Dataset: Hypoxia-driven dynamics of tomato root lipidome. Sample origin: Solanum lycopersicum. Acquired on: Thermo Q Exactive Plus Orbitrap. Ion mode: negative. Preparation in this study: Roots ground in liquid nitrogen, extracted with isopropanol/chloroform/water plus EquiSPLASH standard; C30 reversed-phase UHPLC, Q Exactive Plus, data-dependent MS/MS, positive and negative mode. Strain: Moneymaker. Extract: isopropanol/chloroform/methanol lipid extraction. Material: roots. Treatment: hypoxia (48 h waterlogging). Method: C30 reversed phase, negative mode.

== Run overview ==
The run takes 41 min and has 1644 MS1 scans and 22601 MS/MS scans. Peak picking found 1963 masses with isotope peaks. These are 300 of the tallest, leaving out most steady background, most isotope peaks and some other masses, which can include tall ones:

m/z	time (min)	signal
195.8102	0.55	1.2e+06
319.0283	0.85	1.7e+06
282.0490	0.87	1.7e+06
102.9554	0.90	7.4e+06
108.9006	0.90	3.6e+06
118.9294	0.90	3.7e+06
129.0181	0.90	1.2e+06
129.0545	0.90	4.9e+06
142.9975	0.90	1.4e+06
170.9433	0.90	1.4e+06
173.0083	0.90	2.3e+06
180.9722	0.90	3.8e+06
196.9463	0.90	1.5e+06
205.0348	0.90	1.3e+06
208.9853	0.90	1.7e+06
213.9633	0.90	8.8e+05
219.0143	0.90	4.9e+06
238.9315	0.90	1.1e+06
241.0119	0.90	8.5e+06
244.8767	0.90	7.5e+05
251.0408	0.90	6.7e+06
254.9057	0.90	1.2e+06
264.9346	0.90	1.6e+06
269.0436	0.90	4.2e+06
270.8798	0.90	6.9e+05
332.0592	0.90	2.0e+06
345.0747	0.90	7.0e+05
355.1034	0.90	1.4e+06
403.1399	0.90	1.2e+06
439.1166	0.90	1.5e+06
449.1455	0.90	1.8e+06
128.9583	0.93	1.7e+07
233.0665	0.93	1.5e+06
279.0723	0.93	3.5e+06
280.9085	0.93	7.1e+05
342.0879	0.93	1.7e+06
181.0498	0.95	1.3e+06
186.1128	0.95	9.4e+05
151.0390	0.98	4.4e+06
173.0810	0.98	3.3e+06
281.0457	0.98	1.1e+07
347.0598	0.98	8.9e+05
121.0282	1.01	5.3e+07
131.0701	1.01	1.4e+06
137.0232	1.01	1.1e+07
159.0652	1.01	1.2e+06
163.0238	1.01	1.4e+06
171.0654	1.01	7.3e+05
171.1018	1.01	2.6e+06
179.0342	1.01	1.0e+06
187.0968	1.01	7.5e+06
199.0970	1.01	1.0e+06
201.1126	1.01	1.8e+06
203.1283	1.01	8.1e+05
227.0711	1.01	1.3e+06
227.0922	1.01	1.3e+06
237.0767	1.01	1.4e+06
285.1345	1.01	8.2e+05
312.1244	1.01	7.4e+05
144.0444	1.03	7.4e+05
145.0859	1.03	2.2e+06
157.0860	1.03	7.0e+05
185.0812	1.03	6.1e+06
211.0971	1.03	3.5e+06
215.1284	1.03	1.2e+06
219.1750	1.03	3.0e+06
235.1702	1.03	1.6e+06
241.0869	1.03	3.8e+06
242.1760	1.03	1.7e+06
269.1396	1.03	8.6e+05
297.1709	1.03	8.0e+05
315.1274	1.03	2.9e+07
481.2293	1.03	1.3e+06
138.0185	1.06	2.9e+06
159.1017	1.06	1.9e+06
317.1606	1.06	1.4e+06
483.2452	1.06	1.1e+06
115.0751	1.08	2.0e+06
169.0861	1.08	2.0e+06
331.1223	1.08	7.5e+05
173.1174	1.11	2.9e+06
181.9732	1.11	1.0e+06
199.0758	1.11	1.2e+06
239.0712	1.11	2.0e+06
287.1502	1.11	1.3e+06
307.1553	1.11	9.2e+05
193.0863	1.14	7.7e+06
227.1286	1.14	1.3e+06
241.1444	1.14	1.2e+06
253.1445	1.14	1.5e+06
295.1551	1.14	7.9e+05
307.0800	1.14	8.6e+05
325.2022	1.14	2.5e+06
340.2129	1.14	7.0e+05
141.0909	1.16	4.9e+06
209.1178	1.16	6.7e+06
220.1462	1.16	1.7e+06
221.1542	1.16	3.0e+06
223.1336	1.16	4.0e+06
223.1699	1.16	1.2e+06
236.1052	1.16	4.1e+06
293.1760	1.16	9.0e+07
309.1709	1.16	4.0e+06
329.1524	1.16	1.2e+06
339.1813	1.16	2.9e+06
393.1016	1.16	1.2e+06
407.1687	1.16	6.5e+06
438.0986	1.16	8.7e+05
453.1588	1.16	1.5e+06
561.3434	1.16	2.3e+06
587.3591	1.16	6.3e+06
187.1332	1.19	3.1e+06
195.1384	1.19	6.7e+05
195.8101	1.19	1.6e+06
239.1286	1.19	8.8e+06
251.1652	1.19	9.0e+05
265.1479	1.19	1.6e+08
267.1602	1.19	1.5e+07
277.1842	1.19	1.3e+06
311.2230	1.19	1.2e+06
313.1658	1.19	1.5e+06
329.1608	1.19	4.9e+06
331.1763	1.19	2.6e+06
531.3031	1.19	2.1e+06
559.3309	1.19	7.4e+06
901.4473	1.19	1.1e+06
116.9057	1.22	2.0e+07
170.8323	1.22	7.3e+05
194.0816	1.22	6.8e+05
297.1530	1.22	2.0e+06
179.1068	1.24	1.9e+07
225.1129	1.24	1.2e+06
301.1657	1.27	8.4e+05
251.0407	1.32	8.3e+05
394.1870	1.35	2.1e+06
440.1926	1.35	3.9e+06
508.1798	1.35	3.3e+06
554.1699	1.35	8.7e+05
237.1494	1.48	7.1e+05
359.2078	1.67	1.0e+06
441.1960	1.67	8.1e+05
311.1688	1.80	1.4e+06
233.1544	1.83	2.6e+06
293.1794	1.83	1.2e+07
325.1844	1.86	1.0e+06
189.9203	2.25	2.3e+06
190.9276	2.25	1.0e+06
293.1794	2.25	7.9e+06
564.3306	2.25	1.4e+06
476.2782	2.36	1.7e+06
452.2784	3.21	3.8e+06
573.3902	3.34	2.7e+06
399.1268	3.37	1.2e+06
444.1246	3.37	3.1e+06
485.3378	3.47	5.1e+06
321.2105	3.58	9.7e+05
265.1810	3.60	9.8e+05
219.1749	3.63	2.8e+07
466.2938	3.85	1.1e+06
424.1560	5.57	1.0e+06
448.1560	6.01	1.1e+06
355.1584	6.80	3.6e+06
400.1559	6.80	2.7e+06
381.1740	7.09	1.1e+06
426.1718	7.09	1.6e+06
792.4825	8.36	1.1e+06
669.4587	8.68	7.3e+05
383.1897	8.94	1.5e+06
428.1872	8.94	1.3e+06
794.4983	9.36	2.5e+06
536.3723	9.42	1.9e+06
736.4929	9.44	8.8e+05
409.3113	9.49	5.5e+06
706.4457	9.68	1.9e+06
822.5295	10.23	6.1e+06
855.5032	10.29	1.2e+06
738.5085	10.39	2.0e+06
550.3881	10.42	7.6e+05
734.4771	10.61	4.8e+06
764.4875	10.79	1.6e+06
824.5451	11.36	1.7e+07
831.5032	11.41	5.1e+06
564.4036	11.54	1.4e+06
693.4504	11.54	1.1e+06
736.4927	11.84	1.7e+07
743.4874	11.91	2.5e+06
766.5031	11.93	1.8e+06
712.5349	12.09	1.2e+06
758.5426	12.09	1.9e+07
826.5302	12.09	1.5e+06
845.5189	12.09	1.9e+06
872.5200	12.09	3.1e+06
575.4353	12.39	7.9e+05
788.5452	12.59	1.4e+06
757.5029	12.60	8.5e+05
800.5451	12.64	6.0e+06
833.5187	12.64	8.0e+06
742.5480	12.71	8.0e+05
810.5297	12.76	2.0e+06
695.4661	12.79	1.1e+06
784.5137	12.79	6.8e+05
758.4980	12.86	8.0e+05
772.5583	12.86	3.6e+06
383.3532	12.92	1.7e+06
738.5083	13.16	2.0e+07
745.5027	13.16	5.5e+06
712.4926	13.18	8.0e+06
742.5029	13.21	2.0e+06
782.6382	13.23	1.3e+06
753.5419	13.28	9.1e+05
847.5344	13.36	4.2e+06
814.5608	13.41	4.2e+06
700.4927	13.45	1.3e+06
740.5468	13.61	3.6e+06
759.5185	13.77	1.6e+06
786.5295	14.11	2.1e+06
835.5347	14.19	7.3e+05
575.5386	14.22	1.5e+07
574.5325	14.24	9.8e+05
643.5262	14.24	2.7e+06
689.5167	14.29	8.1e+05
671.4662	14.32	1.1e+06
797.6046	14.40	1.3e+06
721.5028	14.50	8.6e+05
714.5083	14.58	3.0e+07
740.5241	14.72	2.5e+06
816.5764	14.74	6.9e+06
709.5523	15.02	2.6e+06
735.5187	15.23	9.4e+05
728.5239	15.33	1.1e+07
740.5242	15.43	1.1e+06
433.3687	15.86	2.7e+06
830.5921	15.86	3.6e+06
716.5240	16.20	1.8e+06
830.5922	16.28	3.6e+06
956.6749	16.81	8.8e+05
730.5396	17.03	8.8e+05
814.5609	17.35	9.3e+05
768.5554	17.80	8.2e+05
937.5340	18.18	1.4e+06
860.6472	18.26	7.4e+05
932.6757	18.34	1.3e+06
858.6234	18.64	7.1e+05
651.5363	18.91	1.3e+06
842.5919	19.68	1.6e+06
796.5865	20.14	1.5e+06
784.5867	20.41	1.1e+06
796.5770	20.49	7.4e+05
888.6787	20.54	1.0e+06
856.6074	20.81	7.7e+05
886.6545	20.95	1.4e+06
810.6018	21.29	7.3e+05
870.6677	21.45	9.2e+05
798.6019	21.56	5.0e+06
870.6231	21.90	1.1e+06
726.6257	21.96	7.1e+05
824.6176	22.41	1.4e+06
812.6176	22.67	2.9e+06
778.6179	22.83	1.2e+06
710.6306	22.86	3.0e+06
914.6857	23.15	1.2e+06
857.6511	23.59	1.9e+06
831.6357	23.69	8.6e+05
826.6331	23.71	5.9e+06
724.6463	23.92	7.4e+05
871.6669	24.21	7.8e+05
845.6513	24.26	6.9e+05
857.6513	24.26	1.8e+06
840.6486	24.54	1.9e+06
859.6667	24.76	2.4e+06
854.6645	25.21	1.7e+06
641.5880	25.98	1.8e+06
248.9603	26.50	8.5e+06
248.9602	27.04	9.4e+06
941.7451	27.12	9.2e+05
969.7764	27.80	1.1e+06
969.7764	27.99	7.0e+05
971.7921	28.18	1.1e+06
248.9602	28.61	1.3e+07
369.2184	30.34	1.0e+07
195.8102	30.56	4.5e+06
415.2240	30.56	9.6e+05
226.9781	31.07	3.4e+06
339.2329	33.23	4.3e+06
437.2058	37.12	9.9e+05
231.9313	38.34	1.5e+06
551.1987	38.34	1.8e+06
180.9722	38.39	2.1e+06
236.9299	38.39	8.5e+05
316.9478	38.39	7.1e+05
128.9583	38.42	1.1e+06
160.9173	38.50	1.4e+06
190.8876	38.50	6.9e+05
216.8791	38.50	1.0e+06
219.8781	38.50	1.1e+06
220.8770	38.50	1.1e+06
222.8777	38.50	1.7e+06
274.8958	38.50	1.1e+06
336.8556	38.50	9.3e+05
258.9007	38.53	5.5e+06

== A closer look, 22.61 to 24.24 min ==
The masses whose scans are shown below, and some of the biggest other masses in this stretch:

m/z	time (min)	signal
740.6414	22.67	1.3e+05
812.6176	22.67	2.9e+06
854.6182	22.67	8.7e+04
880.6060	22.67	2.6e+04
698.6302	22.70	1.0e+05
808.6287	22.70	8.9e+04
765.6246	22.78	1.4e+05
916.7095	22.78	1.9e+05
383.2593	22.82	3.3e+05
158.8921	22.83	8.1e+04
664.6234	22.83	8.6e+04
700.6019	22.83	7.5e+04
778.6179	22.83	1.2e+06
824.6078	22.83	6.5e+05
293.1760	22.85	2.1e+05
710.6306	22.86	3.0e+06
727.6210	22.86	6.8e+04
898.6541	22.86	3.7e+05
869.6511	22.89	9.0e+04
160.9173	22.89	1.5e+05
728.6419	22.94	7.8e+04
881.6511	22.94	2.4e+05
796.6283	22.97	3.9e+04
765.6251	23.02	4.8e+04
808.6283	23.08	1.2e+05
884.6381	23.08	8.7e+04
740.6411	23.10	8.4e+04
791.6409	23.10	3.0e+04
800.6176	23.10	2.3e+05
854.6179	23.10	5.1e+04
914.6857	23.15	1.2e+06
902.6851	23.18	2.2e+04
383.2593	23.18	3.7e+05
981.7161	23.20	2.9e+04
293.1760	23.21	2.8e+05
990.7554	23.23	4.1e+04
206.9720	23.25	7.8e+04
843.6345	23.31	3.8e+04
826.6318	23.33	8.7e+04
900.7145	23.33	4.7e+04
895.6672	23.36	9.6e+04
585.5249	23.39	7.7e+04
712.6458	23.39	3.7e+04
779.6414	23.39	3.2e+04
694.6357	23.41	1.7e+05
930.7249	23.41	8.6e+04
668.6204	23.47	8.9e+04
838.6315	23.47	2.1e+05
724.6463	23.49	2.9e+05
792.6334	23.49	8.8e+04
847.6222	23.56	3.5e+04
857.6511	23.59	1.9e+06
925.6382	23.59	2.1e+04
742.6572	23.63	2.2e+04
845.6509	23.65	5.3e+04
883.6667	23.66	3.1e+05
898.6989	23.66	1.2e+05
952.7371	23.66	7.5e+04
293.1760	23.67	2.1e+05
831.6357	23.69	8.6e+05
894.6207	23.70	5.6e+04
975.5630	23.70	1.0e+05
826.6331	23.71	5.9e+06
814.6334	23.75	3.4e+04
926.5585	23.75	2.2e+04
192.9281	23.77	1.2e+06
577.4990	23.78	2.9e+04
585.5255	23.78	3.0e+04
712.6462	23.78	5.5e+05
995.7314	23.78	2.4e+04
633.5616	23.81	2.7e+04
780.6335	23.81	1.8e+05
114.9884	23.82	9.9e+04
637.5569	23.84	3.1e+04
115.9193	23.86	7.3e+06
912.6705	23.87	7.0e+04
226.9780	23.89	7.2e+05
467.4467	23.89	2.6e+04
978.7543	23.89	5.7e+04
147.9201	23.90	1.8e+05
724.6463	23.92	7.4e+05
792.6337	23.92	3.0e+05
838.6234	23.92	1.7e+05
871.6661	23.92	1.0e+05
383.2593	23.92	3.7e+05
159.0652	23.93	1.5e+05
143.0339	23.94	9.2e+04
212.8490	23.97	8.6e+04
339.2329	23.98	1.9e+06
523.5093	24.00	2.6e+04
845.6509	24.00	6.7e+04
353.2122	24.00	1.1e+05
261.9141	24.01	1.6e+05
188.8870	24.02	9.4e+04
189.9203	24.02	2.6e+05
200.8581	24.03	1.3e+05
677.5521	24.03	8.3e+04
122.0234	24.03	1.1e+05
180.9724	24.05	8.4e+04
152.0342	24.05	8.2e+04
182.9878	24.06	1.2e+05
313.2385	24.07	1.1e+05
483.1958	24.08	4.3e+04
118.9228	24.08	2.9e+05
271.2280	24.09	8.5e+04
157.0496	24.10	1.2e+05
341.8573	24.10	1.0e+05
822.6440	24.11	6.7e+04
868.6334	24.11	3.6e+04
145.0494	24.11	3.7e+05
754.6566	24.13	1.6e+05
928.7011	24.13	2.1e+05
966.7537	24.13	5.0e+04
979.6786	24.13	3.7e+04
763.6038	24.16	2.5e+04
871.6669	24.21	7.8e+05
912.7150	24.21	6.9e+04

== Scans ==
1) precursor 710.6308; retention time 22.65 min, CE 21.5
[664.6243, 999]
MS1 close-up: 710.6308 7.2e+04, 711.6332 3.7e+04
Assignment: The ion is C43H84NO6-. (p = 1.00).
Peak formulas, by exact mass:
664.6243 = C42H82NO4- (loss of CH2O2)

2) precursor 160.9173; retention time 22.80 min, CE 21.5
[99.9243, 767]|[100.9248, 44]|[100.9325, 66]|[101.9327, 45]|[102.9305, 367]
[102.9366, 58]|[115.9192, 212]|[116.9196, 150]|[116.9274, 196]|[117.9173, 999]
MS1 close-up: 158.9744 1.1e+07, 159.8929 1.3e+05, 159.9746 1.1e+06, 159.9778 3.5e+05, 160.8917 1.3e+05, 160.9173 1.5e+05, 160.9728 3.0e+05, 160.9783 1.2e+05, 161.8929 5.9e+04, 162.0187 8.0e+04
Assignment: Reads as inorganic or metal-containing ion. (p = 0.80) The spectrum may be mixed.

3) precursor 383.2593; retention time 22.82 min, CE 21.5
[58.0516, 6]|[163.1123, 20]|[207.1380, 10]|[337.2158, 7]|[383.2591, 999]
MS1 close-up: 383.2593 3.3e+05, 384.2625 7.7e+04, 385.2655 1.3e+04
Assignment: Ion C25H35O3-, likely [M-H]- of C25H36O3; structure open. (p = 0.98). Class: Benzene and substituted derivatives.
Peak formulas, by exact mass:
163.1123 = C11H15O-
207.1380 = C13H19O2- (loss of C12H16O)
383.2591 = C25H35O3- (precursor)

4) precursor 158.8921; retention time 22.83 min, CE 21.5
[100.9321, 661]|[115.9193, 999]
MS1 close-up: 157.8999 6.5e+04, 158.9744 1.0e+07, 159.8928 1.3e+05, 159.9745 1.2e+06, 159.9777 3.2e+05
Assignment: Reads as inorganic or metal-containing ion. (p = 0.80) The spectrum may be mixed.

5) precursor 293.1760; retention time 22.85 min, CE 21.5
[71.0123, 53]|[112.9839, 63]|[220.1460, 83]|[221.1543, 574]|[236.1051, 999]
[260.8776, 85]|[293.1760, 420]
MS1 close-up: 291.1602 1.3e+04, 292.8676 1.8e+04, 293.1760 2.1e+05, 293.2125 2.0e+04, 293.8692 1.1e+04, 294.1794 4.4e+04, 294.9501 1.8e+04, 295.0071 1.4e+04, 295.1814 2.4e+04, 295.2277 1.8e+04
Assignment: Ion C17H25O4-, likely [M-H]- of C17H26O4; structure open. (p = 0.99).
Peak formulas, by exact mass:
221.1543 = C14H21O2- (loss of C3H4O2)
236.1051 = C13H16O4-•
293.1760 = C17H25O4- (precursor)
Ranked candidates for C17H26O4 [M-H]-:
CC(C)(C)C1=CC(O)(CCC(=O)O)C=C(C(C)(C)C)C1=O 37%
CCOC(=O)C1=CC(O)(C(C)(C)C)C(=O)C(C(C)(C)C)=C1 4%
(3,5-ditert-butyl-4-hydroxyphenyl) 3-hydroxypropanoate, CC(C)(C)c1cc(OC(=O)CCO)cc(C(C)(C)C)c1O 4%
not listed 55%

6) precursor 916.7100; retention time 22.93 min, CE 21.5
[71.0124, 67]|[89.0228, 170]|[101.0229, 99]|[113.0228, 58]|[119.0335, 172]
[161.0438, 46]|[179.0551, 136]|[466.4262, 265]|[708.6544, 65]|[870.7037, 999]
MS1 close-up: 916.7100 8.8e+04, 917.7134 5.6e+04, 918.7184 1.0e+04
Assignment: The ion is C51H98NO12-. (p = 0.98). Class: Sphingolipids.
Peak formulas, by exact mass:
179.0551 = C6H11O6-
466.4262 = C29H56NO3-
870.7037 = C50H96NO10- (loss of CH2O2)

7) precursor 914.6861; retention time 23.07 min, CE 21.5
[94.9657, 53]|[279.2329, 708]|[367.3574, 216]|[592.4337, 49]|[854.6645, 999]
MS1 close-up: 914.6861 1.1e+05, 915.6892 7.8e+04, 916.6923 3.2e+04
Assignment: PC 18:2_24:0, C50H96NO8P, [M+HCOO]-; phosphatidylcholine by its class-specific fragments.
Peak formulas, by exact mass:
279.2329 = C18H31O2-
367.3574 = C24H47O2-
592.4337 = C31H63NO7P-
854.6645 = C49H93NO8P- (loss of C2H4O2)

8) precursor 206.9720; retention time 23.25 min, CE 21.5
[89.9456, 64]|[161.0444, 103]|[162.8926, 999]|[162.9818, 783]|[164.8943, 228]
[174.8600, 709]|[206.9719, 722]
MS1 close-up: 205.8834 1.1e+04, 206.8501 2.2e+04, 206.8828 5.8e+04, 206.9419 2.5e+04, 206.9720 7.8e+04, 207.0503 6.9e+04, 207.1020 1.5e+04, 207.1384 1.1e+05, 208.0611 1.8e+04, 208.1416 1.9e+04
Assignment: Reads as inorganic or metal-containing ion. (p = 0.80) The spectrum may be mixed.

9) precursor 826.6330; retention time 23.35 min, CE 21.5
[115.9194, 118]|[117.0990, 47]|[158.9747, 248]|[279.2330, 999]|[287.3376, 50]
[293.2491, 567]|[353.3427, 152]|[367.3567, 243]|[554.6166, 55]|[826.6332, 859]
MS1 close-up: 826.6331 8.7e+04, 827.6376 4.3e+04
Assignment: Lipid PE 42:2 (C47H90NO8P, [M-H]-); chains and positions are not fixed. (p = 0.97).
Peak formulas, by exact mass:
279.2330 = C18H31O2-
293.2491 = C19H33O2-
353.3427 = C23H45O2-
826.6332 = C47H89NO8P- (precursor)

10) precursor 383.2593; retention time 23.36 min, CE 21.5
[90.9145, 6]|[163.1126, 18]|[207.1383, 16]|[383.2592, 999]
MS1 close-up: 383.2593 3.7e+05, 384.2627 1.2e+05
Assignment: The ion is C25H35O3-. (p = 0.96).
Peak formulas, by exact mass:
163.1126 = C11H15O-
207.1383 = C13H19O2- (loss of C12H16O)
383.2592 = C25H35O3- (precursor)

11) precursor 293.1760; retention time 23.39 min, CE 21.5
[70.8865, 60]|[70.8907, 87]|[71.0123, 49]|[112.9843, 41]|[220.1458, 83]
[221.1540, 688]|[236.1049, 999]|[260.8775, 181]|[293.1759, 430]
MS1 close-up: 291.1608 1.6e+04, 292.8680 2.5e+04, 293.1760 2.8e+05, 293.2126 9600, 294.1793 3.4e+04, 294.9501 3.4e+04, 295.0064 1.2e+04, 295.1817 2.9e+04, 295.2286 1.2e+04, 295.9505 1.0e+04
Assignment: Ion C17H25O4-, likely [M-H]- of C17H26O4; structure open. (p = 0.99).
Peak formulas, by exact mass:
221.1540 = C14H21O2- (loss of C3H4O2)
236.1049 = C13H16O4-•
293.1759 = C17H25O4- (precursor)
Ranked candidates for C17H26O4 [M-H]-:
CC(C)(C)C1=CC(O)(CCC(=O)O)C=C(C(C)(C)C)C1=O 37%
CCOC(=O)C1=CC(O)(C(C)(C)C)C(=O)C(C(C)(C)C)=C1 4%
(3,5-ditert-butyl-4-hydroxyphenyl) 3-hydroxypropanoate, CC(C)(C)c1cc(OC(=O)CCO)cc(C(C)(C)C)c1O 4%
not listed 55%

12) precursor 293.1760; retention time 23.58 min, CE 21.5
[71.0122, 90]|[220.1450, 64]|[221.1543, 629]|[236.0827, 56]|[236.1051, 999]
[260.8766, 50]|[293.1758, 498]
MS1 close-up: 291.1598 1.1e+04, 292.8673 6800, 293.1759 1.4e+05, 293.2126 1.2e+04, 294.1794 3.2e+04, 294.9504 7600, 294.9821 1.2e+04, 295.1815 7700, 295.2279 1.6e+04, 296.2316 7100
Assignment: Ion C17H25O4-, likely [M-H]- of C17H26O4; structure open. (p = 0.99).
Peak formulas, by exact mass:
221.1543 = C14H21O2- (loss of C3H4O2)
236.1051 = C13H16O4-•
293.1758 = C17H25O4- (precursor)
Ranked candidates for C17H26O4 [M-H]-:
CC(C)(C)C1=CC(O)(CCC(=O)O)C=C(C(C)(C)C)C1=O 37%
CCOC(=O)C1=CC(O)(C(C)(C)C)C(=O)C(C(C)(C)C)=C1 4%
(3,5-ditert-butyl-4-hydroxyphenyl) 3-hydroxypropanoate, CC(C)(C)c1cc(OC(=O)CCO)cc(C(C)(C)C)c1O 4%
not listed 55%

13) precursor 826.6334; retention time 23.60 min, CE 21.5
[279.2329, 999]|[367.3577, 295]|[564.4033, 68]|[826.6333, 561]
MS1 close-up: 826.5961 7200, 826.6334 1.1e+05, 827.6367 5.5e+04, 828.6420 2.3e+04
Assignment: Level 3: PE 18:2_24:0 | C47H90NO8P | [M-H]-.
Peak formulas, by exact mass:
279.2329 = C18H31O2-
367.3577 = C24H47O2-
564.4033 = C29H59NO7P-
826.6333 = C47H89NO8P- (precursor)

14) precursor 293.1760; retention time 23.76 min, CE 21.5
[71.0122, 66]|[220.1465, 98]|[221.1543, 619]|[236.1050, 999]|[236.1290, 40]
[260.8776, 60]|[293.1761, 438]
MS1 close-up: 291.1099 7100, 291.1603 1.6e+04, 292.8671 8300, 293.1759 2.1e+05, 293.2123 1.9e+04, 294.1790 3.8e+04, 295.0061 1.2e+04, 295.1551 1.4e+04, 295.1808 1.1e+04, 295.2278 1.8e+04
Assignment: The ion is C17H25O4-. (p = 1.00).
Peak formulas, by exact mass:
221.1543 = C14H21O2- (loss of C3H4O2)
236.1050 = C13H16O4-•
293.1761 = C17H25O4- (precursor)

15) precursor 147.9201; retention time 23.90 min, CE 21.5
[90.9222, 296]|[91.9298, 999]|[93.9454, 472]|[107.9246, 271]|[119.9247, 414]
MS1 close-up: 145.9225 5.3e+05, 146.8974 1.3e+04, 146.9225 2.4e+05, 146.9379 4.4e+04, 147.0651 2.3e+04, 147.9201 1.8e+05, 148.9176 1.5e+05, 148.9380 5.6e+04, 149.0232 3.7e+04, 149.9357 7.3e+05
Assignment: Reads as inorganic or metal-containing ion. (p = 0.80)

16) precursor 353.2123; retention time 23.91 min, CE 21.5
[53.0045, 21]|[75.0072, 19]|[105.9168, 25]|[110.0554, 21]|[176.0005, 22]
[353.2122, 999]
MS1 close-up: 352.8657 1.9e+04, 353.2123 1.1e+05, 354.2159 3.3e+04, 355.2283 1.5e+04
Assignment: Tentative composition C23H29O3-.

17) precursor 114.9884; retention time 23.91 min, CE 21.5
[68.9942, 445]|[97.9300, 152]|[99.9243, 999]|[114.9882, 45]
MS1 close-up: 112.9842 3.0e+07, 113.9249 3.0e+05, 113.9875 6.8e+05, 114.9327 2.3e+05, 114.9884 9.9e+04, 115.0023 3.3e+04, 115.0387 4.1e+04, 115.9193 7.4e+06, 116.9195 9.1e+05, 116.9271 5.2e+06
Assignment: Reads as inorganic or metal-containing ion. A better scan would help confirm this. (p = 0.78) The spectrum may be mixed.

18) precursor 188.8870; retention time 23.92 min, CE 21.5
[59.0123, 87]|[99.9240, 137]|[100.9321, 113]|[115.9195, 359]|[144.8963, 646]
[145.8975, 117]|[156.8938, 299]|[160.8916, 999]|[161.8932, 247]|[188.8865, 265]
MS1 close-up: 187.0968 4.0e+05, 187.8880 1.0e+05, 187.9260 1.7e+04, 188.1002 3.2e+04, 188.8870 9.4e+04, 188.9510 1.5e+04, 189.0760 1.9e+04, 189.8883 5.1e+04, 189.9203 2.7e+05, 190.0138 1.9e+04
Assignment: Reads as inorganic or metal-containing ion. (p = 0.80)

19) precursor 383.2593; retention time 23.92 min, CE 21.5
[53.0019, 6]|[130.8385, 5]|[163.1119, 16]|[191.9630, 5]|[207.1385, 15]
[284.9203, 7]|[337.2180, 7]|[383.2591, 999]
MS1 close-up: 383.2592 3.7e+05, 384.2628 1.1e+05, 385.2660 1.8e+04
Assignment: Ion C25H35O3-, likely [M-H]- of C25H36O3; structure open. A better scan would help confirm this. (p = 0.93).
Peak formulas, by exact mass:
163.1119 = C11H15O-
207.1385 = C13H19O2- (loss of C12H16O)
337.2180 = C23H29O2- (loss of C2H6O)
383.2591 = C25H35O3- (precursor)
Ranked candidates for C25H36O3 [M-H]-:
Cc1cc(Cc2cc(CCCO)cc(C(C)(C)C)c2O)c(O)c(C(C)(C)C)c1 (in silico) 11%
not listed 89%

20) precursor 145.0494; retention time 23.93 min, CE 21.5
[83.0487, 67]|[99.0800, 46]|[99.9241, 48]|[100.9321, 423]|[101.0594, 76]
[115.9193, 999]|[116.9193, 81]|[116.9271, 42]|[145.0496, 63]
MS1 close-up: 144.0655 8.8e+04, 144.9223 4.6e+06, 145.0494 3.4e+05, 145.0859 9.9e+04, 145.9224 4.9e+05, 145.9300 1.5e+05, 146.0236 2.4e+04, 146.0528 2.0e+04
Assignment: Reads as inorganic or metal-containing ion. (p = 0.80) The spectrum may be mixed.

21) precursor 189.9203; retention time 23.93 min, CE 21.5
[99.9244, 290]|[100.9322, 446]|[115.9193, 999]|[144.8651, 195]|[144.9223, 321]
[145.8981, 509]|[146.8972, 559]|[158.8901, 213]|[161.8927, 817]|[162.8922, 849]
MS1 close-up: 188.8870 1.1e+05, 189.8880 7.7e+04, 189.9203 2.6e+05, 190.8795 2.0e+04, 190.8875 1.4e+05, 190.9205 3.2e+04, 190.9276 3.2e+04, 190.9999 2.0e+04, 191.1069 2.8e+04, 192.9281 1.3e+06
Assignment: Reads as inorganic or metal-containing ion. (p = 0.80)

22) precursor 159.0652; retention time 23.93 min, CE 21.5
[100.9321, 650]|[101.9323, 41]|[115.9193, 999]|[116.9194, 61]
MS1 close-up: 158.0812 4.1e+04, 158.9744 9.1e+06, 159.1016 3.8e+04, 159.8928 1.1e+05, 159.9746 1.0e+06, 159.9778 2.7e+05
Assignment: Reads as inorganic or metal-containing ion. (p = 0.80) The spectrum may be mixed.

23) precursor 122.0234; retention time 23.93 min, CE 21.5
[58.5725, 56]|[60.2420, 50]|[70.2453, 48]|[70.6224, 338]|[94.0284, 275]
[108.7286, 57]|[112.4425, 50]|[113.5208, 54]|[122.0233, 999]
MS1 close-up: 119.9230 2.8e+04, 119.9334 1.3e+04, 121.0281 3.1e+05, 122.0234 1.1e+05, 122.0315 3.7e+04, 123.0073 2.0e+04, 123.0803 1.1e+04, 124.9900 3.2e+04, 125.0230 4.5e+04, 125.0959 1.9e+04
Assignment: Reads as inorganic or metal-containing ion. A better scan would help confirm this. (p = 0.78)

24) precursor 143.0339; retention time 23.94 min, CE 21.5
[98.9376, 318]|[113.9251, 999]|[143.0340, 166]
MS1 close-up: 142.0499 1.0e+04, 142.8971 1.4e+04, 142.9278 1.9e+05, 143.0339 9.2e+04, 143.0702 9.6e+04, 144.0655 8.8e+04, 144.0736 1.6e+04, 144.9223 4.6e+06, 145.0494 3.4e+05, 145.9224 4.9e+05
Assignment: Reads as inorganic or metal-containing ion. (p = 0.80) The spectrum may be mixed.

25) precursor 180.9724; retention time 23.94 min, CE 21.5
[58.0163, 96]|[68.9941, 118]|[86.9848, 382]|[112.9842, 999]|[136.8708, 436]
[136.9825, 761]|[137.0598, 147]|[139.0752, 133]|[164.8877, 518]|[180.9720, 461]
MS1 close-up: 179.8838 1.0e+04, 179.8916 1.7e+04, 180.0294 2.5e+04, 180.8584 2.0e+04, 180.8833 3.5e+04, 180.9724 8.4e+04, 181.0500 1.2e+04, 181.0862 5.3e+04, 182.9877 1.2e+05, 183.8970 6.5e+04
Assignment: Reads as inorganic or metal-containing ion. (p = 0.80) The spectrum may be mixed.

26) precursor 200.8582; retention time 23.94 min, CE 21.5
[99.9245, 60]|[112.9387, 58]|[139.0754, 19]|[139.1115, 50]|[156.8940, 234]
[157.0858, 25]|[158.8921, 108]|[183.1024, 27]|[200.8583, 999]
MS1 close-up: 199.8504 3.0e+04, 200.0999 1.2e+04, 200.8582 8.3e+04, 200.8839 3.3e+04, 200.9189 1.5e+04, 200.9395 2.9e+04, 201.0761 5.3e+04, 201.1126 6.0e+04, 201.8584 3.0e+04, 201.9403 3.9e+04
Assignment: Reads as inorganic or metal-containing ion. (p = 0.80) The spectrum may be mixed.

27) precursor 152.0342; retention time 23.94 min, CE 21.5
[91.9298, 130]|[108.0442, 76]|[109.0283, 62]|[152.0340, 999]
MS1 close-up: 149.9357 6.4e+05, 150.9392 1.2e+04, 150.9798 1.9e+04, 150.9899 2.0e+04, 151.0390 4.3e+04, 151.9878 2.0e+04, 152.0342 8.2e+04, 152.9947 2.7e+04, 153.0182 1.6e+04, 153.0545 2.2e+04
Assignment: Reads as inorganic or metal-containing ion. A better scan would help confirm this. (p = 0.78)

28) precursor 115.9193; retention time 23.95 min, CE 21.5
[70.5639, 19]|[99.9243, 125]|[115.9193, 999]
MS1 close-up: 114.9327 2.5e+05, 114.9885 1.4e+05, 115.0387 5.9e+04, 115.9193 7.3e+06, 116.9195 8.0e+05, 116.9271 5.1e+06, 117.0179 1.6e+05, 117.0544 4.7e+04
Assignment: Reads as inorganic or metal-containing ion. A better scan would help confirm this. (p = 0.78)

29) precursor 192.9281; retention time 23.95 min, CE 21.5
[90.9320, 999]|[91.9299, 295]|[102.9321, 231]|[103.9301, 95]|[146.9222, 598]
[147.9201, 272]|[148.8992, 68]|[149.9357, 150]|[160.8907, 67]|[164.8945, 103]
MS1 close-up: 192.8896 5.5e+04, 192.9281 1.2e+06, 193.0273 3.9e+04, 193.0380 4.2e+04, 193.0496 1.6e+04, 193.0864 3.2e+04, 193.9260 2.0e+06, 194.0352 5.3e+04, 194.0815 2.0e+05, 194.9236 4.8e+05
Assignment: Reads as inorganic or metal-containing ion. (p = 0.80)

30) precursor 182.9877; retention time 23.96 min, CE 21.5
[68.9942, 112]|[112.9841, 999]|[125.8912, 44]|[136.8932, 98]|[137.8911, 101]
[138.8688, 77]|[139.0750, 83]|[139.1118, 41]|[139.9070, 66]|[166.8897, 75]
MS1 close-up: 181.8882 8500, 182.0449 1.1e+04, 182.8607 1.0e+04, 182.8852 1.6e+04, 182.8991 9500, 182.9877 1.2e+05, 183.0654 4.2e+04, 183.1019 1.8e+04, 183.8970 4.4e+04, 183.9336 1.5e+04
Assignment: Reads as inorganic or metal-containing ion. (p = 0.80)

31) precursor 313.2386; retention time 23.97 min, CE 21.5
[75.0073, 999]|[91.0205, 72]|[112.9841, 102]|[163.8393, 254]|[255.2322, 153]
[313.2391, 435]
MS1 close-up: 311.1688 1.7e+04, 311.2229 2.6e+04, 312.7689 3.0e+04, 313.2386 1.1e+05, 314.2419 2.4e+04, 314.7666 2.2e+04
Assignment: Ion C18H33O4-, likely [M-H]- of C18H34O4; structure open. Some main peaks are unassigned, so the spectrum may be mixed.

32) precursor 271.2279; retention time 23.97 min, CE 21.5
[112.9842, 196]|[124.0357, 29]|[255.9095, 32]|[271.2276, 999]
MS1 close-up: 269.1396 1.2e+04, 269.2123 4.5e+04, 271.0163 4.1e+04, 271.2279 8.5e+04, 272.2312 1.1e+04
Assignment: Tentative composition C16H31O3-.

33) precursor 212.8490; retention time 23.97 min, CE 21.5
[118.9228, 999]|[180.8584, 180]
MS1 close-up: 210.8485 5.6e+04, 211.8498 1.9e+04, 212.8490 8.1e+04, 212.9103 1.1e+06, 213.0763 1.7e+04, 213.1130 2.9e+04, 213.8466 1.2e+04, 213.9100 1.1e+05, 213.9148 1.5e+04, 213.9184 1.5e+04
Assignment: Reads as inorganic or metal-containing ion. (p = 0.80) The spectrum may be mixed.

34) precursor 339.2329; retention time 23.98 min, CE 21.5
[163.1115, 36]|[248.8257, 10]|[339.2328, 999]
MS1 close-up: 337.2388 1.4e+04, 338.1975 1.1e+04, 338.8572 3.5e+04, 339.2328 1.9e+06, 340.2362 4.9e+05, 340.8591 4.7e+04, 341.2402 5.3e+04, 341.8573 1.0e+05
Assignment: Likely 2,2`-Methylenebis(6-tert-butyl-p-cresol), Cc1cc(Cc2cc(C)cc(C(C)(C)C)c2O)c(O)c(C(C)(C)C)c1 (C23H32O2, [M-H]-).

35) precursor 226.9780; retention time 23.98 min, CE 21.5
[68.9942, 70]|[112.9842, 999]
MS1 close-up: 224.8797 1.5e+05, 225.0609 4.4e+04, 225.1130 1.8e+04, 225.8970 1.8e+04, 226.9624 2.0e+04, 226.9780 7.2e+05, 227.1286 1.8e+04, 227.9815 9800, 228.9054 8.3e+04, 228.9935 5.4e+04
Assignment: Reads as inorganic or metal-containing ion. A better scan would help confirm this. (p = 0.78)

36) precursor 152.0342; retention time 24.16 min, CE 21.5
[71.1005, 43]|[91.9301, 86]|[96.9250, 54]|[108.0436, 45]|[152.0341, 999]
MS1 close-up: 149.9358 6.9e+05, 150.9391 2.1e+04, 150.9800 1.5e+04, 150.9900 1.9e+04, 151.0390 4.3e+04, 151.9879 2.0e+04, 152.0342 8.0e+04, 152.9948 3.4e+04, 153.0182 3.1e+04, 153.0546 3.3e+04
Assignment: Reads as inorganic or metal-containing ion. A better scan would help confirm this. (p = 0.78)

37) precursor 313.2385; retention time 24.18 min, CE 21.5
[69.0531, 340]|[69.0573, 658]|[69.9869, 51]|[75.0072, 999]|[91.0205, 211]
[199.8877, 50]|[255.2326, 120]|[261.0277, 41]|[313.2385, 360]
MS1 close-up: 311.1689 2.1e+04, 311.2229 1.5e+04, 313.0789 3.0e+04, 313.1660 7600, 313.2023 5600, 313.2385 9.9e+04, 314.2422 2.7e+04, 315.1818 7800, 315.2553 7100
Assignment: Ion C18H33O4-, likely [M-H]- of C18H34O4; structure open. Some main peaks are unassigned, so the spectrum may be mixed.

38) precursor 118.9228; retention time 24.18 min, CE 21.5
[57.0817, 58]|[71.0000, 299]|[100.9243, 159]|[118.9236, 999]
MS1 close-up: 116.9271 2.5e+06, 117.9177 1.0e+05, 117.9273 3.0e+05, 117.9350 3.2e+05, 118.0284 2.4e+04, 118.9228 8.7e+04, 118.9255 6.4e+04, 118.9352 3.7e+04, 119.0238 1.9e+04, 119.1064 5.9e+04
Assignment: Reads as inorganic or metal-containing ion. A better scan would help confirm this. (p = 0.78) The spectrum may be mixed.

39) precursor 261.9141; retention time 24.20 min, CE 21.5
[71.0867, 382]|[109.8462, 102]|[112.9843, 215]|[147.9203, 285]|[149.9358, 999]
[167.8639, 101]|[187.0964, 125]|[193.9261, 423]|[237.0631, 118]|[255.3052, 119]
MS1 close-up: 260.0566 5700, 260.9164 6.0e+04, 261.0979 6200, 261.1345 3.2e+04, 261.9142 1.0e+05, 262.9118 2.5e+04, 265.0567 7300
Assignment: Reads as inorganic or metal-containing ion. (p = 0.80)

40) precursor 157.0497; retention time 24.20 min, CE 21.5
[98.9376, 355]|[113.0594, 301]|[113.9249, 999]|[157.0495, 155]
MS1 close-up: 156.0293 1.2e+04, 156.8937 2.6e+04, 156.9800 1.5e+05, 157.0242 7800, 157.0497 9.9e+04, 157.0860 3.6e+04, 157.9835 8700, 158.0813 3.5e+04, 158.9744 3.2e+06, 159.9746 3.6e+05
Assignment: Reads as inorganic or metal-containing ion. (p = 0.80) The spectrum may be mixed.

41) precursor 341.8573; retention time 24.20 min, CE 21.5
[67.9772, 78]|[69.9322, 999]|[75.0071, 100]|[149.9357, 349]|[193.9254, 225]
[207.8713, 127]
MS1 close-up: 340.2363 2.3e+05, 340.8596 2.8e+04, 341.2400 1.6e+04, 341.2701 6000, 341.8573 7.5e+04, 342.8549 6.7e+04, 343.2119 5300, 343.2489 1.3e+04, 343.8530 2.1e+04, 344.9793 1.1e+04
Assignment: Reads as inorganic or metal-containing ion. A better scan would help confirm this. (p = 0.78)

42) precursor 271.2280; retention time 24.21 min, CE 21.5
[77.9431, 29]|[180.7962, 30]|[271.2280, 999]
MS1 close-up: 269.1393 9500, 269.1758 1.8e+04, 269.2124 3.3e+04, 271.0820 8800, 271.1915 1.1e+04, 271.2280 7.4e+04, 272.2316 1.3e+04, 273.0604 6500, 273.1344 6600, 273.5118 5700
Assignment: Tentative composition C16H31O3-. A better scan would help confirm this.

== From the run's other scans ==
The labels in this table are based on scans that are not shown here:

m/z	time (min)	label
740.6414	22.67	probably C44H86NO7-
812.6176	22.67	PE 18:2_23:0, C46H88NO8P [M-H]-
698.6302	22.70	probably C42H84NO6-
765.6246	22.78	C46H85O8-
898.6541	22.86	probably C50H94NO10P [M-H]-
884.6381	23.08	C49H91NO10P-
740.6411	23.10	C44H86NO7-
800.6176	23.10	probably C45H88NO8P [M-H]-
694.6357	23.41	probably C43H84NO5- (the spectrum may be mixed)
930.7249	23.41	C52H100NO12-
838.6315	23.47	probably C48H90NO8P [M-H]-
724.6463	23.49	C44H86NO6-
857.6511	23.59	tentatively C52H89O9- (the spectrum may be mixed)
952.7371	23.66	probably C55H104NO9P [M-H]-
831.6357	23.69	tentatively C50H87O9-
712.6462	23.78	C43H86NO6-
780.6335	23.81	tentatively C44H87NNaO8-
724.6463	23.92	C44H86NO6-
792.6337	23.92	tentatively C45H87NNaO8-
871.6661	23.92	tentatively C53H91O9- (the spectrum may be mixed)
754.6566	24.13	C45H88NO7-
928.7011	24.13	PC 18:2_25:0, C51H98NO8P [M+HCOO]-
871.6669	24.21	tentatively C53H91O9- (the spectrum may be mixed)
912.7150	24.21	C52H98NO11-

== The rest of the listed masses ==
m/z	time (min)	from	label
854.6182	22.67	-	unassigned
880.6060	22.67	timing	probably [M-H+HCOONa]- of the molecule that gives 812.6176 (PE 18:2_23:0)
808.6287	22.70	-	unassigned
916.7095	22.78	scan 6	C51H98NO12-
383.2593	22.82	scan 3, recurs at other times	probably C25H36O3 [M-H]- (perhaps background, or a peak's tail)
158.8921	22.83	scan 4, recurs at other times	probably an inorganic or metal-containing ion (perhaps background, or a peak's tail)
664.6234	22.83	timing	probably [M-H]- of the molecule that gives 710.6306 (C42H83NO4)
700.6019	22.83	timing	probably [M+Cl]- of the molecule that gives 710.6306 (C42H83NO4)
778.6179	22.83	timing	probably [M+HCOO+HCOONa]- of the molecule that gives 710.6306 (C42H83NO4)
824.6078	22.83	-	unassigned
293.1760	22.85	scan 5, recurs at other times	probably C17H26O4 [M-H]- (perhaps background, or a peak's tail)
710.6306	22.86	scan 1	C43H84NO6-, which with 664.6234, 700.6019, 727.6210 and 778.6179 fits [M+HCOO]- of C42H83NO4
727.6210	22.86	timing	probably [M+NO3]- of the molecule that gives 710.6306 (C42H83NO4)
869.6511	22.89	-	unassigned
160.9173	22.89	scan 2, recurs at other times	probably an inorganic or metal-containing ion (perhaps background, or a peak's tail)
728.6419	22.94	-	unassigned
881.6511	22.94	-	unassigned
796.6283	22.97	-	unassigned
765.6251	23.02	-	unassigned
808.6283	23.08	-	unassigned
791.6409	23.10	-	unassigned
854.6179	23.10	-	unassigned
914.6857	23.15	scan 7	PC 18:2_24:0, C50H96NO8P [M+HCOO]-
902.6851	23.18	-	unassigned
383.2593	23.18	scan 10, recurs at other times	C25H35O3- (perhaps background, or a peak's tail)
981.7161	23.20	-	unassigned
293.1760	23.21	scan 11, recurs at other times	probably C17H26O4 [M-H]- (perhaps background, or a peak's tail)
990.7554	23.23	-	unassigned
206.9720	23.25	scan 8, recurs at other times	probably an inorganic or metal-containing ion (perhaps background, or a peak's tail)
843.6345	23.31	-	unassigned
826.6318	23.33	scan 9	PE 42:2, C47H90NO8P [M-H]-
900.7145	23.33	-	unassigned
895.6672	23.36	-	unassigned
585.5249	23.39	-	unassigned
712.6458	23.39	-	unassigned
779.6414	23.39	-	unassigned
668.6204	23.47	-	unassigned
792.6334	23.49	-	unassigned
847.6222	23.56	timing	probably [M+Cl]- of the molecule that gives 857.6511 (tentatively C51H88O7)
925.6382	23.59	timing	probably [M+HCOO+HCOONa]- of the molecule that gives 857.6511 (tentatively C51H88O7)
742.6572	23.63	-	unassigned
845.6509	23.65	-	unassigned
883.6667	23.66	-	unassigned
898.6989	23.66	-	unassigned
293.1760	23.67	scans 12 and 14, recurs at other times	probably C17H26O4 [M-H]- (perhaps background, or a peak's tail)
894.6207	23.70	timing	probably [M-H+HCOONa]- of the molecule that gives 826.6331 (PE 18:2_24:0)
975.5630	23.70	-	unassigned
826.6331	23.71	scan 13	PE 18:2_24:0, C47H90NO8P [M-H]-
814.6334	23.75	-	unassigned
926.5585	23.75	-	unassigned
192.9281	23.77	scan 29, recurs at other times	probably an inorganic or metal-containing ion (perhaps background, or a peak's tail)
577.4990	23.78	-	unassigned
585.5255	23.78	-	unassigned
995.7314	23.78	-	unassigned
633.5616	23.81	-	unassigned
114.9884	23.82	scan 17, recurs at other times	probably an inorganic or metal-containing ion (perhaps background, or a peak's tail)
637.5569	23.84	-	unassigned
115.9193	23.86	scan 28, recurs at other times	probably an inorganic or metal-containing ion (perhaps background, or a peak's tail)
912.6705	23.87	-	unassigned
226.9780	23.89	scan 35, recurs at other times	probably an inorganic or metal-containing ion (perhaps background, or a peak's tail)
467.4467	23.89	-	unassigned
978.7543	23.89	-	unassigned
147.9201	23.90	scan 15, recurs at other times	probably an inorganic or metal-containing ion (perhaps background, or a peak's tail)
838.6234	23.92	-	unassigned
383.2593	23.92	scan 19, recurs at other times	probably C25H36O3 [M-H]- (perhaps background, or a peak's tail)
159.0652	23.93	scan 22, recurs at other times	probably an inorganic or metal-containing ion (perhaps background, or a peak's tail)
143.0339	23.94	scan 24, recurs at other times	probably an inorganic or metal-containing ion (perhaps background, or a peak's tail)
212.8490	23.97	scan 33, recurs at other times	probably an inorganic or metal-containing ion (perhaps background, or a peak's tail)
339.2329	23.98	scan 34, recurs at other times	likely 2,2`-Methylenebis(6-tert-butyl-p-cresol), C23H32O2 [M-H]-, usually a lab contaminant (perhaps background, or a peak's tail)
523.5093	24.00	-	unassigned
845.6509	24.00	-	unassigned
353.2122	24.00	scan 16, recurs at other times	tentatively C23H29O3- (perhaps background, or a peak's tail)
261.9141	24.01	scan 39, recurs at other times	probably an inorganic or metal-containing ion (perhaps background, or a peak's tail)
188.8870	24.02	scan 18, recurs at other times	probably an inorganic or metal-containing ion (perhaps background, or a peak's tail)
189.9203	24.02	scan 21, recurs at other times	probably an inorganic or metal-containing ion (perhaps background, or a peak's tail)
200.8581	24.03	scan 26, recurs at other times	probably an inorganic or metal-containing ion (perhaps background, or a peak's tail)
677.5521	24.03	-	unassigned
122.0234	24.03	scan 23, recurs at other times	probably an inorganic or metal-containing ion (perhaps background, or a peak's tail)
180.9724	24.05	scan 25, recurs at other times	probably an inorganic or metal-containing ion (perhaps background, or a peak's tail)
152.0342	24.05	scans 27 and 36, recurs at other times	probably an inorganic or metal-containing ion (perhaps background, or a peak's tail)
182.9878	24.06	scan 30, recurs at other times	probably an inorganic or metal-containing ion (perhaps background, or a peak's tail)
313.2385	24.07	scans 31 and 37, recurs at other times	probably C18H34O4 [M-H]- (the spectrum may be mixed) (perhaps background, or a peak's tail)
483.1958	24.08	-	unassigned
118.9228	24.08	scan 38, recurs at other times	probably an inorganic or metal-containing ion (perhaps background, or a peak's tail)
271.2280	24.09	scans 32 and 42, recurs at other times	tentatively C16H31O3- (perhaps background, or a peak's tail)
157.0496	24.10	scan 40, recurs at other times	probably an inorganic or metal-containing ion (perhaps background, or a peak's tail)
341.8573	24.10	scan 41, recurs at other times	probably an inorganic or metal-containing ion (perhaps background, or a peak's tail)
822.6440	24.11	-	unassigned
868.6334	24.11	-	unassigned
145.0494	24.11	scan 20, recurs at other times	probably an inorganic or metal-containing ion (perhaps background, or a peak's tail)
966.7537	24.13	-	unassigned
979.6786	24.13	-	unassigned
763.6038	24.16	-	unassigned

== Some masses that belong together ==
- At 22.67 min, 2 masses probably come from one molecule, PE 18:2_23:0 (C46H88NO8P): 812.6176 [M-H]- and 880.6060 [M-H+HCOONa]-.
- At 22.86 min, 5 masses probably come from one molecule, C42H83NO4: 710.6306 [M+HCOO]-, 664.6234 [M-H]-, 700.6019 [M+Cl]-, 727.6210 [M+NO3]- and 778.6179 [M+HCOO+HCOONa]-.
- At 23.59 min, 3 masses probably come from one molecule, C51H88O7: 857.6511 [M+HCOO]-, 847.6222 [M+Cl]- and 925.6382 [M+HCOO+HCOONa]-.
- At 23.71 min, 2 masses probably come from one molecule, PE 18:2_24:0 (C47H90NO8P): 826.6331 [M-H]- and 894.6207 [M-H+HCOONa]-.